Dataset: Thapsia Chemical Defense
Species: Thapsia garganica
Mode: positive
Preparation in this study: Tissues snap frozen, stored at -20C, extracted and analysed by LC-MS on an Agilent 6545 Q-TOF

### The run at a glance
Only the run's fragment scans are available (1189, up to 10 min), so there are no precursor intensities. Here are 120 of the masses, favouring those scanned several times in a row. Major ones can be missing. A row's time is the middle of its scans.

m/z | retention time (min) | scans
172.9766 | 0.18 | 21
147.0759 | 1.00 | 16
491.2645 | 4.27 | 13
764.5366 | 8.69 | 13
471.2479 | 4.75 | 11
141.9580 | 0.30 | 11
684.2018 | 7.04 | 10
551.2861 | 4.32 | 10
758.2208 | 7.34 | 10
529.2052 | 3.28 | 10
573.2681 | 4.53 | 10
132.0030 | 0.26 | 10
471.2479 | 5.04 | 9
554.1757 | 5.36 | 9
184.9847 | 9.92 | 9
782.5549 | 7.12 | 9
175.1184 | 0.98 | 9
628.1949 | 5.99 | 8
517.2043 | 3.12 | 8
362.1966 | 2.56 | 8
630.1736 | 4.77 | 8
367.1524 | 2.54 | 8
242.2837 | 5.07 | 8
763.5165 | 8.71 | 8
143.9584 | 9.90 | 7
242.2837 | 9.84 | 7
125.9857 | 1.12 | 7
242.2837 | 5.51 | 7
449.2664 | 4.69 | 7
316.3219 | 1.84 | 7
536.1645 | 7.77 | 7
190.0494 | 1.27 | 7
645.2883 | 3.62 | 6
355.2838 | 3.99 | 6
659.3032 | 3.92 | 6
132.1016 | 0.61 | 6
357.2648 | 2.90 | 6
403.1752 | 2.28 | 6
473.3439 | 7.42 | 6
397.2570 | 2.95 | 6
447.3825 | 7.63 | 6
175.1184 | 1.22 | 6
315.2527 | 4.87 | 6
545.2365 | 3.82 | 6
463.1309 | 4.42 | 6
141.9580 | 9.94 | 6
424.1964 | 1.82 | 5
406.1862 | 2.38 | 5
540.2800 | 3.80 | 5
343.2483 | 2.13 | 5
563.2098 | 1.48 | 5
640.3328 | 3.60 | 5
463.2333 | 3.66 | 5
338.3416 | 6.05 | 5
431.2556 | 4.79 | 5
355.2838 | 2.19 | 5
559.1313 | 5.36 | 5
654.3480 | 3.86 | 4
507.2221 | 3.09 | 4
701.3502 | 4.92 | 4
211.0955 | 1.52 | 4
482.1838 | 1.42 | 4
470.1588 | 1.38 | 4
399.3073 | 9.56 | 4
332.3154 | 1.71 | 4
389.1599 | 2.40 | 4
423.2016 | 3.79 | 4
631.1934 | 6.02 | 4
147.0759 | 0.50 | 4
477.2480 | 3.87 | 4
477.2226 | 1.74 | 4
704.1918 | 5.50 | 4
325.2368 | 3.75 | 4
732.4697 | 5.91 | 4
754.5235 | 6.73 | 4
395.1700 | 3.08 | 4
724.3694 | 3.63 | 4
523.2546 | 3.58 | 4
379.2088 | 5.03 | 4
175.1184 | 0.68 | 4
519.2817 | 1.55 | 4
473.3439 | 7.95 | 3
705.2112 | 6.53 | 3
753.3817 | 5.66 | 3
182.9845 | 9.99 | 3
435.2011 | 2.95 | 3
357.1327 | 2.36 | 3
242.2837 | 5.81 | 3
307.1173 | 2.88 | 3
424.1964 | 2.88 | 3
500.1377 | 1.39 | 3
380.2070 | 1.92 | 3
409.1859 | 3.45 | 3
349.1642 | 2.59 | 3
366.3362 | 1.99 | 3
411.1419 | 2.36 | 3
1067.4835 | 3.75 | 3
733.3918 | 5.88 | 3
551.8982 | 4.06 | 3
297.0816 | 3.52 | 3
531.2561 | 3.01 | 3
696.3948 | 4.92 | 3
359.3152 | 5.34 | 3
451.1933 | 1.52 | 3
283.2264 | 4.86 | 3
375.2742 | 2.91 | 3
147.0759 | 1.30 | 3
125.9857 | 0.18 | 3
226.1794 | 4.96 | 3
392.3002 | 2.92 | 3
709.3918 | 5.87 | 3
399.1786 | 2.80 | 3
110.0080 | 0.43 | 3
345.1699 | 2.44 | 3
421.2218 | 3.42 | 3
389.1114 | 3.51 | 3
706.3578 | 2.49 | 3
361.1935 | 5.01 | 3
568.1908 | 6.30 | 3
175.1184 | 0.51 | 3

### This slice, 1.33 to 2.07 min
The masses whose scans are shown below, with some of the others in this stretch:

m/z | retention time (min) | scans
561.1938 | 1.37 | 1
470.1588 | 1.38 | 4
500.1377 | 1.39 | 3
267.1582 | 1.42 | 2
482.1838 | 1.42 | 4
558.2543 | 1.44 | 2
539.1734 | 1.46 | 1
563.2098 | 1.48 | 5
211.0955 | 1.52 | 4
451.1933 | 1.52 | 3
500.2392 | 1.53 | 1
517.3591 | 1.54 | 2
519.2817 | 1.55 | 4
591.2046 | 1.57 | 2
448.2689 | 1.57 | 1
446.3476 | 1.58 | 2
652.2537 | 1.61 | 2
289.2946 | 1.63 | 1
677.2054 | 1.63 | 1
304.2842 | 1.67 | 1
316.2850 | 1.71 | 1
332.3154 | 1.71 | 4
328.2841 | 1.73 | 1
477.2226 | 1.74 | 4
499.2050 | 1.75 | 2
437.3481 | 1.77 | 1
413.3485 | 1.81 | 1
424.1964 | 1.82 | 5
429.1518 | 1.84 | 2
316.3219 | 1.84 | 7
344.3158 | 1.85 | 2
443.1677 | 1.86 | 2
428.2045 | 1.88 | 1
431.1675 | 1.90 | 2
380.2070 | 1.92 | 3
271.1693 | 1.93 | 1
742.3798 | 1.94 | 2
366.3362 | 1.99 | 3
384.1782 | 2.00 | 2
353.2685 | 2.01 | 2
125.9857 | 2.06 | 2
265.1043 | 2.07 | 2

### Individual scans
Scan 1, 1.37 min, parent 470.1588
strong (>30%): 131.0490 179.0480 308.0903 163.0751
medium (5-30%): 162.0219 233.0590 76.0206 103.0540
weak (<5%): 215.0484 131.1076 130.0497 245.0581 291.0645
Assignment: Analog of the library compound (COc1cc(CNC(CCC(=O)NC(CS)C(=O)NCC(=O)O)C(=O)O)ccc1O); mass difference +26.0157, +C2H2. (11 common, 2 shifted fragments) That gives C20H27N3O8S ([M+H]+). Treat the relationship as a lead only.
Fragment ions:
- 163.0751 = C10H11O2+
- 162.0219 = C5H8NO3S+
- 130.0497 = C5H8NO3+
- 76.0206 = C2H6NS+

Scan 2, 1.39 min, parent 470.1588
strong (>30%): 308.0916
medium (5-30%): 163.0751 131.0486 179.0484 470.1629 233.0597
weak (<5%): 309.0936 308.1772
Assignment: Ion C20H28N3O8S+, likely [M+H]+ of C20H27N3O8S; structure open. Estimated probability 0.93. Likely class: Carboxylic acids and derivatives.
Fragment ions:
- 233.0597 = C16H9O2+
- 163.0751 = C10H11O2+
- 131.0486 = C9H7O+
Possible structures for C20H27N3O8S [M+H]+ (probability):
- COc1cc(C=CCSCC(NC(=O)CCC(N)C(=O)O)C(=O)NCC(=O)O)ccc1O, p=23%
- COc1cc(C=CCNC(CCC(=O)NC(CS)C(=O)NCC(=O)O)C(=O)O)ccc1O (in silico), p=5%
- not listed, p=72%

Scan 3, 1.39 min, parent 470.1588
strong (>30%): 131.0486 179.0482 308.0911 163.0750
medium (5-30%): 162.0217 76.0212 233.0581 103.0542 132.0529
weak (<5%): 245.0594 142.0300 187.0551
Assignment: Ion C20H28N3O8S+, likely [M+H]+ of C20H27N3O8S; structure open. Estimated probability 0.97. Likely class: Carboxylic acids and derivatives.
Fragment ions:
- 163.0750 = C10H11O2+
- 162.0217 = C5H8NO3S+
- 131.0486 = C9H7O+
- 103.0542 = C8H7+
- 76.0212 = C2H6NS+
Possible structures for C20H27N3O8S [M+H]+ (probability):
- COc1cc(C=CCSCC(NC(=O)CCC(N)C(=O)O)C(=O)NCC(=O)O)ccc1O, p=23%
- COc1cc(C=CCNC(CCC(=O)NC(CS)C(=O)NCC(=O)O)C(=O)O)ccc1O (in silico), p=5%
- not listed, p=72%

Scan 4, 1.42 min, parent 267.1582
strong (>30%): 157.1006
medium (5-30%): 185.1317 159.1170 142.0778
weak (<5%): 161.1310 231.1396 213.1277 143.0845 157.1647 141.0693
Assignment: Composition C15H23O4+; not identified further. Estimated probability 1.00.
Fragment ions:
- 185.1317 = C14H17+
- 161.1310 = C12H17+
- 159.1170 = C12H15+
- 157.1006 = C12H13+

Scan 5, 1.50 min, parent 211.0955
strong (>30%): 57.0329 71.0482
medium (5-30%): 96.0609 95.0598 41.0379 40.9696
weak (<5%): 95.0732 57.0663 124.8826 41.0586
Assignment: Tentative composition C11H15O4+. Estimated probability 0.71.
Fragment ions:
- 71.0482 = C4H7O+
- 57.0329 = C3H5O+
- 41.0379 = C3H5+
Possible structures for C11H14O4 [M+H]+ (probability):
- Propiosyringone, CCC(=O)c1cc(OC)c(O)c(OC)c1, p=8%
- CCC(=O)CCC(=O)C12CC1COC2=O (in silico), p=3%
- not listed, p=89%

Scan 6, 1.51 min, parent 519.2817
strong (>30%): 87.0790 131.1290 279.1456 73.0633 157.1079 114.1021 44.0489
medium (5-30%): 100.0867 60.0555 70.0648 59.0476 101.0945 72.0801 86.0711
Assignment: Small ions: 131.1290 C5H15N4+, 72.0801 C4H10N+, 70.0648 C4H8N+, 44.0489 C2H6N+.

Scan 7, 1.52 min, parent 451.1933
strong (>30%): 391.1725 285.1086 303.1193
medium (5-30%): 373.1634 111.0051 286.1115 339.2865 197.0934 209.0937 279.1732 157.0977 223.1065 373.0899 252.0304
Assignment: Tentative composition C21H32NaO9+. A better scan would help confirm this. Estimated probability 0.67.
Fragment ions:
- 373.1634 = C21H25O6+
- 303.1193 = C15H20NaO5+
- 285.1086 = C15H18NaO4+
- 279.1732 = C20H23O+
- 209.0937 = C13H14NaO+
- 197.0934 = C12H14NaO+
- 111.0051 = C3H4NaO3+

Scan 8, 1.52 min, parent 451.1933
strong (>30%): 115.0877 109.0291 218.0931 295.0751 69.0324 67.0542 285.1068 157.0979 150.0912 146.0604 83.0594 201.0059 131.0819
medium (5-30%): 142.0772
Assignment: Tentative composition C21H32NaO9+. A better scan would help confirm this.

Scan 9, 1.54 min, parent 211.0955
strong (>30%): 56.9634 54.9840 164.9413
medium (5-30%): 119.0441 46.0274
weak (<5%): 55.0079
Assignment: Tentative composition C11H15O4+. A better scan would help confirm this. Much of the strong signal is not assigned to this ion.

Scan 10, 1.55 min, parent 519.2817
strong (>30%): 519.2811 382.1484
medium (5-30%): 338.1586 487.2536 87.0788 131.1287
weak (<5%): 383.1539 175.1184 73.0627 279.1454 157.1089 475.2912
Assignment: Neutral losses: CH4O to 487.2536. Small ions: 131.1287 C5H15N4+. Tentative formulas, best first: C26H39N4O7+ 0.12.

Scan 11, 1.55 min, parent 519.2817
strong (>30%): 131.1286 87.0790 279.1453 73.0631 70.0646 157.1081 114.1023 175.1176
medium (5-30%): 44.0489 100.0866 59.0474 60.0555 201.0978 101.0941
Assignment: Small ions: 131.1286 C5H15N4+, 70.0646 C4H8N+, 44.0489 C2H6N+.

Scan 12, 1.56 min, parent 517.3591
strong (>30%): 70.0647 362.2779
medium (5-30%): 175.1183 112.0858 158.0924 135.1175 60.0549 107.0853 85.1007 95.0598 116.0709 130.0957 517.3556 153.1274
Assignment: Ion C25H49N4O7+, likely [M+H]+ of C25H48N4O7; structure open. Estimated probability 0.79. Likely class: Carboxylic acids and derivatives.
Fragment ions:
- 517.3556 = C25H49N4O7+ (precursor)
- 175.1183 = C6H15N4O2+
- 158.0924 = C6H12N3O2+
- 153.1274 = C10H17O+
- 116.0709 = C5H10NO2+
- 112.0858 = C5H10N3+
- 107.0853 = C8H11+
- 95.0598 = C5H7N2+
- 85.1007 = C6H13+
- 70.0647 = C4H8N+

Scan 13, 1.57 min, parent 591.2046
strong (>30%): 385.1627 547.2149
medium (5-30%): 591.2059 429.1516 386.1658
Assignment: Tentative composition C27H36NaO13+. This ion alone may not settle the call. Estimated probability 0.65.
Fragment ions:
- 591.2059 = C27H36NaO13+ (precursor)
- 547.2149 = C26H36NaO11+ (loss of CO2)

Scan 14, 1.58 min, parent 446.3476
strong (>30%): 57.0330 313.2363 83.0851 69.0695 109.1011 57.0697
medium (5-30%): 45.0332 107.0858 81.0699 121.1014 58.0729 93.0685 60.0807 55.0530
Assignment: Tentative composition C24H48NO6+. Estimated probability 0.66.
Fragment ions:
- 313.2363 = C18H33O4+
- 121.1014 = C9H13+
- 109.1011 = C8H13+
- 107.0858 = C8H11+
- 93.0685 = C7H9+
- 83.0851 = C6H11+
- 81.0699 = C6H9+
- 69.0695 = C5H9+
- 60.0807 = C3H10N+
- 57.0697 = C4H9+
- 57.0330 = C3H5O+
- 55.0530 = C4H7+
- 45.0332 = C2H5O+
Possible structures for C24H44O6 [M+NH4]+ (probability):
- Sorbitan monooleate, CCCCCCCCC=CCCCCCCCC(=O)OCC(O)C1OCC(O)C1O, p=25%
- not listed, p=75%

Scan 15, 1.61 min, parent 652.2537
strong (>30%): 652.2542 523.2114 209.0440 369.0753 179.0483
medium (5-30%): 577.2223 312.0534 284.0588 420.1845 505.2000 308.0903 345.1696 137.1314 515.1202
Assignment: Tentative composition C30H42N3O11S+. A better scan would help confirm this. Estimated probability 0.79.
Fragment ions:
- 652.2542 = C30H42N3O11S+ (precursor)
- 577.2223 = C28H37N2O9S+ (loss of C2H5NO2)
- 515.1202 = C20H25N3O11S+•
- 505.2000 = C25H33N2O7S+
- 369.0753 = C15H17N2O7S+
- 209.0440 = C10H9O5+
- 137.1314 = C10H17+

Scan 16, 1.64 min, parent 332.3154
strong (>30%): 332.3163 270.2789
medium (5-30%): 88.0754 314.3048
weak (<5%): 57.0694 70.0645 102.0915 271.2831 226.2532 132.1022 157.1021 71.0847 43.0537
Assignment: Ion C19H42NO3+, likely [M+H]+ of C19H41NO3; structure open. Estimated probability 0.90. Likely class: Organonitrogen compounds.
Fragment ions:
- 332.3163 = C19H42NO3+ (precursor)
- 314.3048 = C19H40NO2+ (loss of H2O)
- 270.2789 = C17H36NO+ (loss of C2H6O2)
- 102.0915 = C5H12NO+
- 88.0754 = C4H10NO+
- 70.0645 = C4H8N+
- 57.0694 = C4H9+
Possible structures for C19H41NO3 [M+H]+ (probability):
- CCCCCCCCCCCCCN(CCO)CCOCCO (in silico), p=20%
- not listed, p=80%

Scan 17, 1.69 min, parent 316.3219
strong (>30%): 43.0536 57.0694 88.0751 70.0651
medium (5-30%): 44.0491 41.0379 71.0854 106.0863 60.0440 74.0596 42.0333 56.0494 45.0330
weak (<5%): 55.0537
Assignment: Ion C19H42NO2+, likely [M+H]+ of C19H41NO2; structure open. Estimated probability 0.94. Likely class: Organonitrogen compounds.
Fragment ions:
- 106.0863 = C4H12NO2+
- 88.0751 = C4H10NO+
- 74.0596 = C3H8NO+
- 71.0854 = C5H11+
- 70.0651 = C4H8N+
- 60.0440 = C2H6NO+
- 57.0694 = C4H9+
- 56.0494 = C3H6N+
- 45.0330 = C2H5O+
- 44.0491 = C2H6N+
- 43.0536 = C3H7+
- 42.0333 = C2H4N+
- 41.0379 = C3H5+
Possible structures for C19H41NO2 [M+H]+ (probability):
- 2-[2-hydroxyethyl(pentadecyl)amino]ethanol, CCCCCCCCCCCCCCCN(CCO)CCO, p=44%
- 2-[2-hydroxyethyl(13-methyltetradecyl)amino]ethanol, CC(C)CCCCCCCCCCCCN(CCO)CCO, p=4%
- not listed, p=52%

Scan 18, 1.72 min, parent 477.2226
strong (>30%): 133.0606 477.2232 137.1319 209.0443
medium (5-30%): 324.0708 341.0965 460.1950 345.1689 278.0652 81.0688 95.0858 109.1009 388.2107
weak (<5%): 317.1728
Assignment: Tentative composition C24H33N2O8+. A better scan would help confirm this. Estimated probability 0.59.
Fragment ions:
- 477.2232 = C24H33N2O8+ (precursor)
- 460.1950 = C24H30NO8+ (loss of NH3)
- 388.2107 = C22H30NO5+ (loss of C2H3NO3)
- 345.1689 = C20H25O5+
- 341.0965 = C14H17N2O8+
- 324.0708 = C14H14NO8+
- 317.1728 = C19H25O4+
- 278.0652 = C13H12NO6+
- 209.0443 = C10H9O5+
- 137.1319 = C10H17+
- 133.0606 = C4H9N2O3+
- 109.1009 = C8H13+
- 95.0858 = C7H11+
- 81.0688 = C6H9+

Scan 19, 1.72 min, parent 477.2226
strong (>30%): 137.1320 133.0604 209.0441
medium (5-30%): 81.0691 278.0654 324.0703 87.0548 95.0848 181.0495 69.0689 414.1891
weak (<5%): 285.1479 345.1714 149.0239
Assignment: Tentative composition C24H33N2O8+. A better scan would help confirm this. Estimated probability 0.68.
Fragment ions:
- 414.1891 = C23H28NO6+ (loss of CH5NO2)
- 324.0703 = C14H14NO8+
- 285.1479 = C18H21O3+
- 278.0654 = C13H12NO6+
- 209.0441 = C10H9O5+
- 181.0495 = C9H9O4+
- 137.1320 = C10H17+
- 133.0604 = C4H9N2O3+
- 95.0848 = C7H11+
- 87.0548 = C3H7N2O+
- 81.0691 = C6H9+
- 69.0689 = C5H9+

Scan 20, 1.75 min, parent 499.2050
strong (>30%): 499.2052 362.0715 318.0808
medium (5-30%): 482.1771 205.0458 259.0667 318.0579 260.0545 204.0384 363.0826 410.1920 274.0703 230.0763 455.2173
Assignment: Ion C24H32N2NaO8+, likely [M+Na]+ of C24H32N2O8; structure open. This ion alone may not settle the call. Estimated probability 0.75.
Fragment ions:
- 499.2052 = C24H32N2NaO8+ (precursor)
- 482.1771 = C24H29NNaO8+ (loss of NH3)
- 363.0826 = C16H15N2O8+
- 318.0808 = C13H15N2NaO6+•
- 274.0703 = C14H12NO5+
- 260.0545 = C13H10NO5+
- 259.0667 = C11H12N2NaO4+

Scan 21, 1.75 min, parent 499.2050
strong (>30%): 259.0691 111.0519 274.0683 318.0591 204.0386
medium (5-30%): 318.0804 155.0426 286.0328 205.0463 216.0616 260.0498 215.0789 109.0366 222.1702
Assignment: Ion C24H32N2NaO8+, likely [M+Na]+ of C24H32N2O8; structure open. This ion alone may not settle the call. Estimated probability 0.74.
Fragment ions:
- 318.0804 = C13H15N2NaO6+•
- 318.0591 = C15H12NO7+
- 222.1702 = C10H24NO4+
- 216.0616 = C10H11NNaO3+
- 215.0789 = C10H12N2NaO2+
- 205.0463 = C9H10NaO4+
- 204.0386 = C9H9NaO4+•
- 155.0426 = C4H8N2NaO3+
- 111.0519 = C3H8N2NaO+
- 109.0366 = C3H6N2NaO+

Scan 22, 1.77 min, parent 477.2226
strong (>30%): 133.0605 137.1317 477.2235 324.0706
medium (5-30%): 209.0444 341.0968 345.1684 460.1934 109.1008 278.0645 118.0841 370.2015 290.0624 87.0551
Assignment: Comes out with scan 20, and together they fit one molecule, C24H32N2O8, as [M+Na]+ there and [M+H]+ here. That would make the ion C24H33N2O8+.
Fragment ions:
- 477.2235 = C24H33N2O8+ (precursor)
- 460.1934 = C24H30NO8+ (loss of NH3)
- 370.2015 = C22H28NO4+
- 345.1684 = C20H25O5+
- 341.0968 = C14H17N2O8+
- 324.0706 = C14H14NO8+
- 278.0645 = C13H12NO6+
- 209.0444 = C10H9O5+
- 137.1317 = C10H17+
- 133.0605 = C4H9N2O3+
- 109.1008 = C8H13+
- 87.0551 = C3H7N2O+

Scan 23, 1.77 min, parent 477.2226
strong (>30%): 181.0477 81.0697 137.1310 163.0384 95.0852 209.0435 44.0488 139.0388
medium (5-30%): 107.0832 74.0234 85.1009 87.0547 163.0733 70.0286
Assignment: Elutes with scan 20, and the two masses fit one molecule, C24H32N2O8, as [M+Na]+ there and [M+H]+ here. So this ion is probably C24H33N2O8+.
Fragment ions:
- 209.0435 = C10H9O5+
- 181.0477 = C9H9O4+
- 163.0384 = C9H7O3+
- 139.0388 = C7H7O3+
- 137.1310 = C10H17+
- 95.0852 = C7H11+
- 87.0547 = C3H7N2O+
- 85.1009 = C6H13+
- 81.0697 = C6H9+
- 74.0234 = C2H4NO2+
- 70.0286 = C3H4NO+
- 44.0488 = C2H6N+

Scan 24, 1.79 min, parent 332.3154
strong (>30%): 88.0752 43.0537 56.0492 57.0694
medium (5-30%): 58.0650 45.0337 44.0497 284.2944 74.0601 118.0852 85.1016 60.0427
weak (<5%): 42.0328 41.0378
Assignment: Ion C19H42NO3+, likely [M+H]+ of C19H41NO3; structure open. Estimated probability 0.86. Likely class: Organonitrogen compounds.
Fragment ions:
- 284.2944 = C18H38NO+ (loss of CH4O2)
- 118.0852 = C5H12NO2+
- 88.0752 = C4H10NO+
- 85.1016 = C6H13+
- 74.0601 = C3H8NO+
- 58.0650 = C3H8N+
- 57.0694 = C4H9+
- 56.0492 = C3H6N+
- 45.0337 = C2H5O+
- 44.0497 = C2H6N+
- 43.0537 = C3H7+
- 42.0328 = C2H4N+
Possible structures for C19H41NO3 [M+H]+ (probability):
- CCCCCCCCCCCCCCC[N+]([O-])(CCO)CCO (in silico), p=16%
- not listed, p=84%

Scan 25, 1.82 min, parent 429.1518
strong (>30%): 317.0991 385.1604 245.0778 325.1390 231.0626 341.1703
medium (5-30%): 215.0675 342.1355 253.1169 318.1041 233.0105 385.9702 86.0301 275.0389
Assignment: Tentative composition C21H26NaO8+. A better scan would help confirm this. Estimated probability 0.73.
Fragment ions:
- 385.1604 = C20H26NaO6+ (loss of CO2)
- 341.1703 = C19H26NaO4+ (loss of C2O4)
- 325.1390 = C18H22NaO4+
- 245.0778 = C12H14NaO4+
- 231.0626 = C11H12NaO4+
- 215.0675 = C11H12NaO3+

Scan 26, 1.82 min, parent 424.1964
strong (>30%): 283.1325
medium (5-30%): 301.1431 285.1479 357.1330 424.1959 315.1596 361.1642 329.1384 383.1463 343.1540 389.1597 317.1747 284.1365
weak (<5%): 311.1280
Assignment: Reads as metal adduct ion. Estimated probability 0.78.

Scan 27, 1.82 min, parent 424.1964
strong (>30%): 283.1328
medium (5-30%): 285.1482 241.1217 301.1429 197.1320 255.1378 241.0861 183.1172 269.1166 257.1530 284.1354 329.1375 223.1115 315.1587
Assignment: Reads as metal adduct ion. Estimated probability 0.78.

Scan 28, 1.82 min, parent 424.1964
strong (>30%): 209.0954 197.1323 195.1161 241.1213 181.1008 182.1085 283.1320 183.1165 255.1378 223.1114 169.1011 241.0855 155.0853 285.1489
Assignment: Likely calcium adduct ion: CaC17H36O9+. Estimated probability 0.56.

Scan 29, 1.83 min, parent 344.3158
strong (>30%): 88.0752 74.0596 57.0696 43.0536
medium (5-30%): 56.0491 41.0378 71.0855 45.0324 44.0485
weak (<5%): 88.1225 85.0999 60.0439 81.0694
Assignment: Ion C20H42NO3+, likely [M+H]+ of C20H41NO3; structure open. Estimated probability 0.83.
Fragment ions:
- 88.0752 = C4H10NO+
- 74.0596 = C3H8NO+
- 71.0855 = C5H11+
- 57.0696 = C4H9+
- 56.0491 = C3H6N+
- 45.0324 = C2H5O+
- 44.0485 = C2H6N+
- 43.0536 = C3H7+
- 41.0378 = C3H5+

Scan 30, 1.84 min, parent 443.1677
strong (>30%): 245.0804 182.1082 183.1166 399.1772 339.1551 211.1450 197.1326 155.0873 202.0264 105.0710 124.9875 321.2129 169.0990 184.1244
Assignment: Tentative composition C22H28NaO8+. A better scan would help confirm this. Estimated probability 0.76.
Fragment ions:
- 399.1772 = C21H28NaO6+ (loss of CO2)
- 339.1551 = C19H24NaO4+
- 245.0804 = C14H13O4+
- 202.0264 = C11H6O4+•
- 197.1326 = C15H17+
- 184.1244 = C14H16+•
- 183.1166 = C14H15+
- 182.1082 = C14H14+•

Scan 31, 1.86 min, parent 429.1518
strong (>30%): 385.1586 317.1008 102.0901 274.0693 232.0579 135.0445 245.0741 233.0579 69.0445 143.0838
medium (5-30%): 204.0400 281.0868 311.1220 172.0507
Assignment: Tentative composition C21H26NaO8+. A better scan would help confirm this. Estimated probability 0.74.
Fragment ions:
- 385.1586 = C20H26NaO6+ (loss of CO2)
- 317.1008 = C17H17O6+
- 233.0579 = C16H9O2+
- 232.0579 = C9H12O7+•
- 204.0400 = C11H8O4+•
- 172.0507 = C11H8O2+•
- 135.0445 = C8H7O2+

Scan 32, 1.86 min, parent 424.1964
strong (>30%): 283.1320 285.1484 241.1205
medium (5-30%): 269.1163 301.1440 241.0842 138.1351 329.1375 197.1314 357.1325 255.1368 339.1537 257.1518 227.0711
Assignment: Reads as metal adduct ion. Estimated probability 0.78.

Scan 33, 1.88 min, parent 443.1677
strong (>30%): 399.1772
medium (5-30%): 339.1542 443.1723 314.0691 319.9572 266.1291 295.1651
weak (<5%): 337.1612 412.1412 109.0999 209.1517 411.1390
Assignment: Tentative composition C22H28NaO8+. A better scan would help confirm this. Estimated probability 0.71.
Fragment ions:
- 399.1772 = C21H28NaO6+ (loss of CO2)
- 339.1542 = C19H24NaO4+
- 295.1651 = C18H24NaO2+

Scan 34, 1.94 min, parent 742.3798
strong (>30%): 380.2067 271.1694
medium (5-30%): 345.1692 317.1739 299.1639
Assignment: Tentative composition C40H56NO12+. This ion alone may not settle the call. Estimated probability 0.67.
Fragment ions:
- 380.2067 = C20H30NO6+
- 345.1692 = C20H25O5+
- 317.1739 = C19H25O4+
- 299.1639 = C19H23O3+
- 271.1694 = C18H23O2+

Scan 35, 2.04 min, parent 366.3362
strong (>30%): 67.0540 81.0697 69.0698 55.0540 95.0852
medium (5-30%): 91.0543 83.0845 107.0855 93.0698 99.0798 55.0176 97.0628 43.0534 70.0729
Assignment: Ion C23H44NO2+, likely [M]+ of C23H44NO2; structure open. Estimated probability 0.72.
Fragment ions:
- 107.0855 = C8H11+
- 99.0798 = C6H11O+
- 95.0852 = C7H11+
- 93.0698 = C7H9+
- 91.0543 = C7H7+
- 83.0845 = C6H11+
- 81.0697 = C6H9+
- 69.0698 = C5H9+
- 67.0540 = C5H7+
- 55.0540 = C4H7+
- 55.0176 = C3H3O+
- 43.0534 = C3H7+

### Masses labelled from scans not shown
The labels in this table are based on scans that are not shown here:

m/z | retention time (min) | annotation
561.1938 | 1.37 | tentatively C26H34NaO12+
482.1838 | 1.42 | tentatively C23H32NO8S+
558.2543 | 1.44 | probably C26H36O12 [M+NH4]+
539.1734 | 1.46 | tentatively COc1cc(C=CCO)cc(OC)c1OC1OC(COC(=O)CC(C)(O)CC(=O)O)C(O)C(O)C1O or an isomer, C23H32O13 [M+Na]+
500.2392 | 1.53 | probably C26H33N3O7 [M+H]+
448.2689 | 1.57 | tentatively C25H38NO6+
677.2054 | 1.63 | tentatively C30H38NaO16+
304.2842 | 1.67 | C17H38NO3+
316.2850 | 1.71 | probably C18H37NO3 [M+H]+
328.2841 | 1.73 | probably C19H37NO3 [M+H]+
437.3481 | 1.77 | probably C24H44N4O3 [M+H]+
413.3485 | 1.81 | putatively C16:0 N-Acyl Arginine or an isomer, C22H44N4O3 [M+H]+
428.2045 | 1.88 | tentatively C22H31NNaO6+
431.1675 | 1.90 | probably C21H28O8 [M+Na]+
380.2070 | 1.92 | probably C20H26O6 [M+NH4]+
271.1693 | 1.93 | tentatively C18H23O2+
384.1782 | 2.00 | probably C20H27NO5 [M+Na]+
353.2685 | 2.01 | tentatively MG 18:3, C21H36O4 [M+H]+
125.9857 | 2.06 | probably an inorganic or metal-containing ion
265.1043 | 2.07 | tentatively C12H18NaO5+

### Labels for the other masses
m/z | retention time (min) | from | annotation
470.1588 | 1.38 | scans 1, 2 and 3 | probably C20H27N3O8S [M+H]+
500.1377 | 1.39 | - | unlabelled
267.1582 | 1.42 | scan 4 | C15H23O4+
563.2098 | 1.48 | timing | probably [M+Na]+ of the molecule that gives 558.2543 (C26H36O12)
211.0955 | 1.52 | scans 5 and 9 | tentatively C11H15O4+
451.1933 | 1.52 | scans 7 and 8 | tentatively C21H32NaO9+
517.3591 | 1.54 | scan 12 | probably C25H48N4O7 [M+H]+
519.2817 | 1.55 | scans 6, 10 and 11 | unlabelled
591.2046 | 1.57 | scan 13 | tentatively C27H36NaO13+
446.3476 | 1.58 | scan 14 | tentatively C24H48NO6+
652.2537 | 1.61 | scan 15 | tentatively C30H42N3O11S+
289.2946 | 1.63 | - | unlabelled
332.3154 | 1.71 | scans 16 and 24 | probably C19H41NO3 [M+H]+
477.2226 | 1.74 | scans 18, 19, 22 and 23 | probably C24H32N2O8 [M+H]+
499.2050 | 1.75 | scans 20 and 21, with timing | probably [M+Na]+ of the molecule that gives 477.2226 (C24H32N2O8)
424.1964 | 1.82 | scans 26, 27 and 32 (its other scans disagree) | probably a metal adduct ion
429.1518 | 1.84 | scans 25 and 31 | tentatively C21H26NaO8+
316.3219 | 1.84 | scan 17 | probably C19H41NO2 [M+H]+
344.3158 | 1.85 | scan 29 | probably C20H41NO3 [M+H]+
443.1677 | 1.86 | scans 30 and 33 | tentatively C22H28NaO8+
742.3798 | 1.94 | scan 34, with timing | probably [2M+NH4]+ of the molecule that gives 380.2070 (C20H26O6)
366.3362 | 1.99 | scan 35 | probably C23H44NO2 [M]+

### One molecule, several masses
- At 1.44 min, 2 masses probably come from one molecule, C26H36O12: 558.2543 [M+NH4]+ and 563.2098 [M+Na]+.
- At 1.74 min, 2 masses probably come from one molecule, C24H32N2O8: 477.2226 [M+H]+ and 499.2050 [M+Na]+.
- At 1.92 min, 2 masses probably come from one molecule, C20H26O6: 380.2070 [M+NH4]+ and 742.3798 [2M+NH4]+.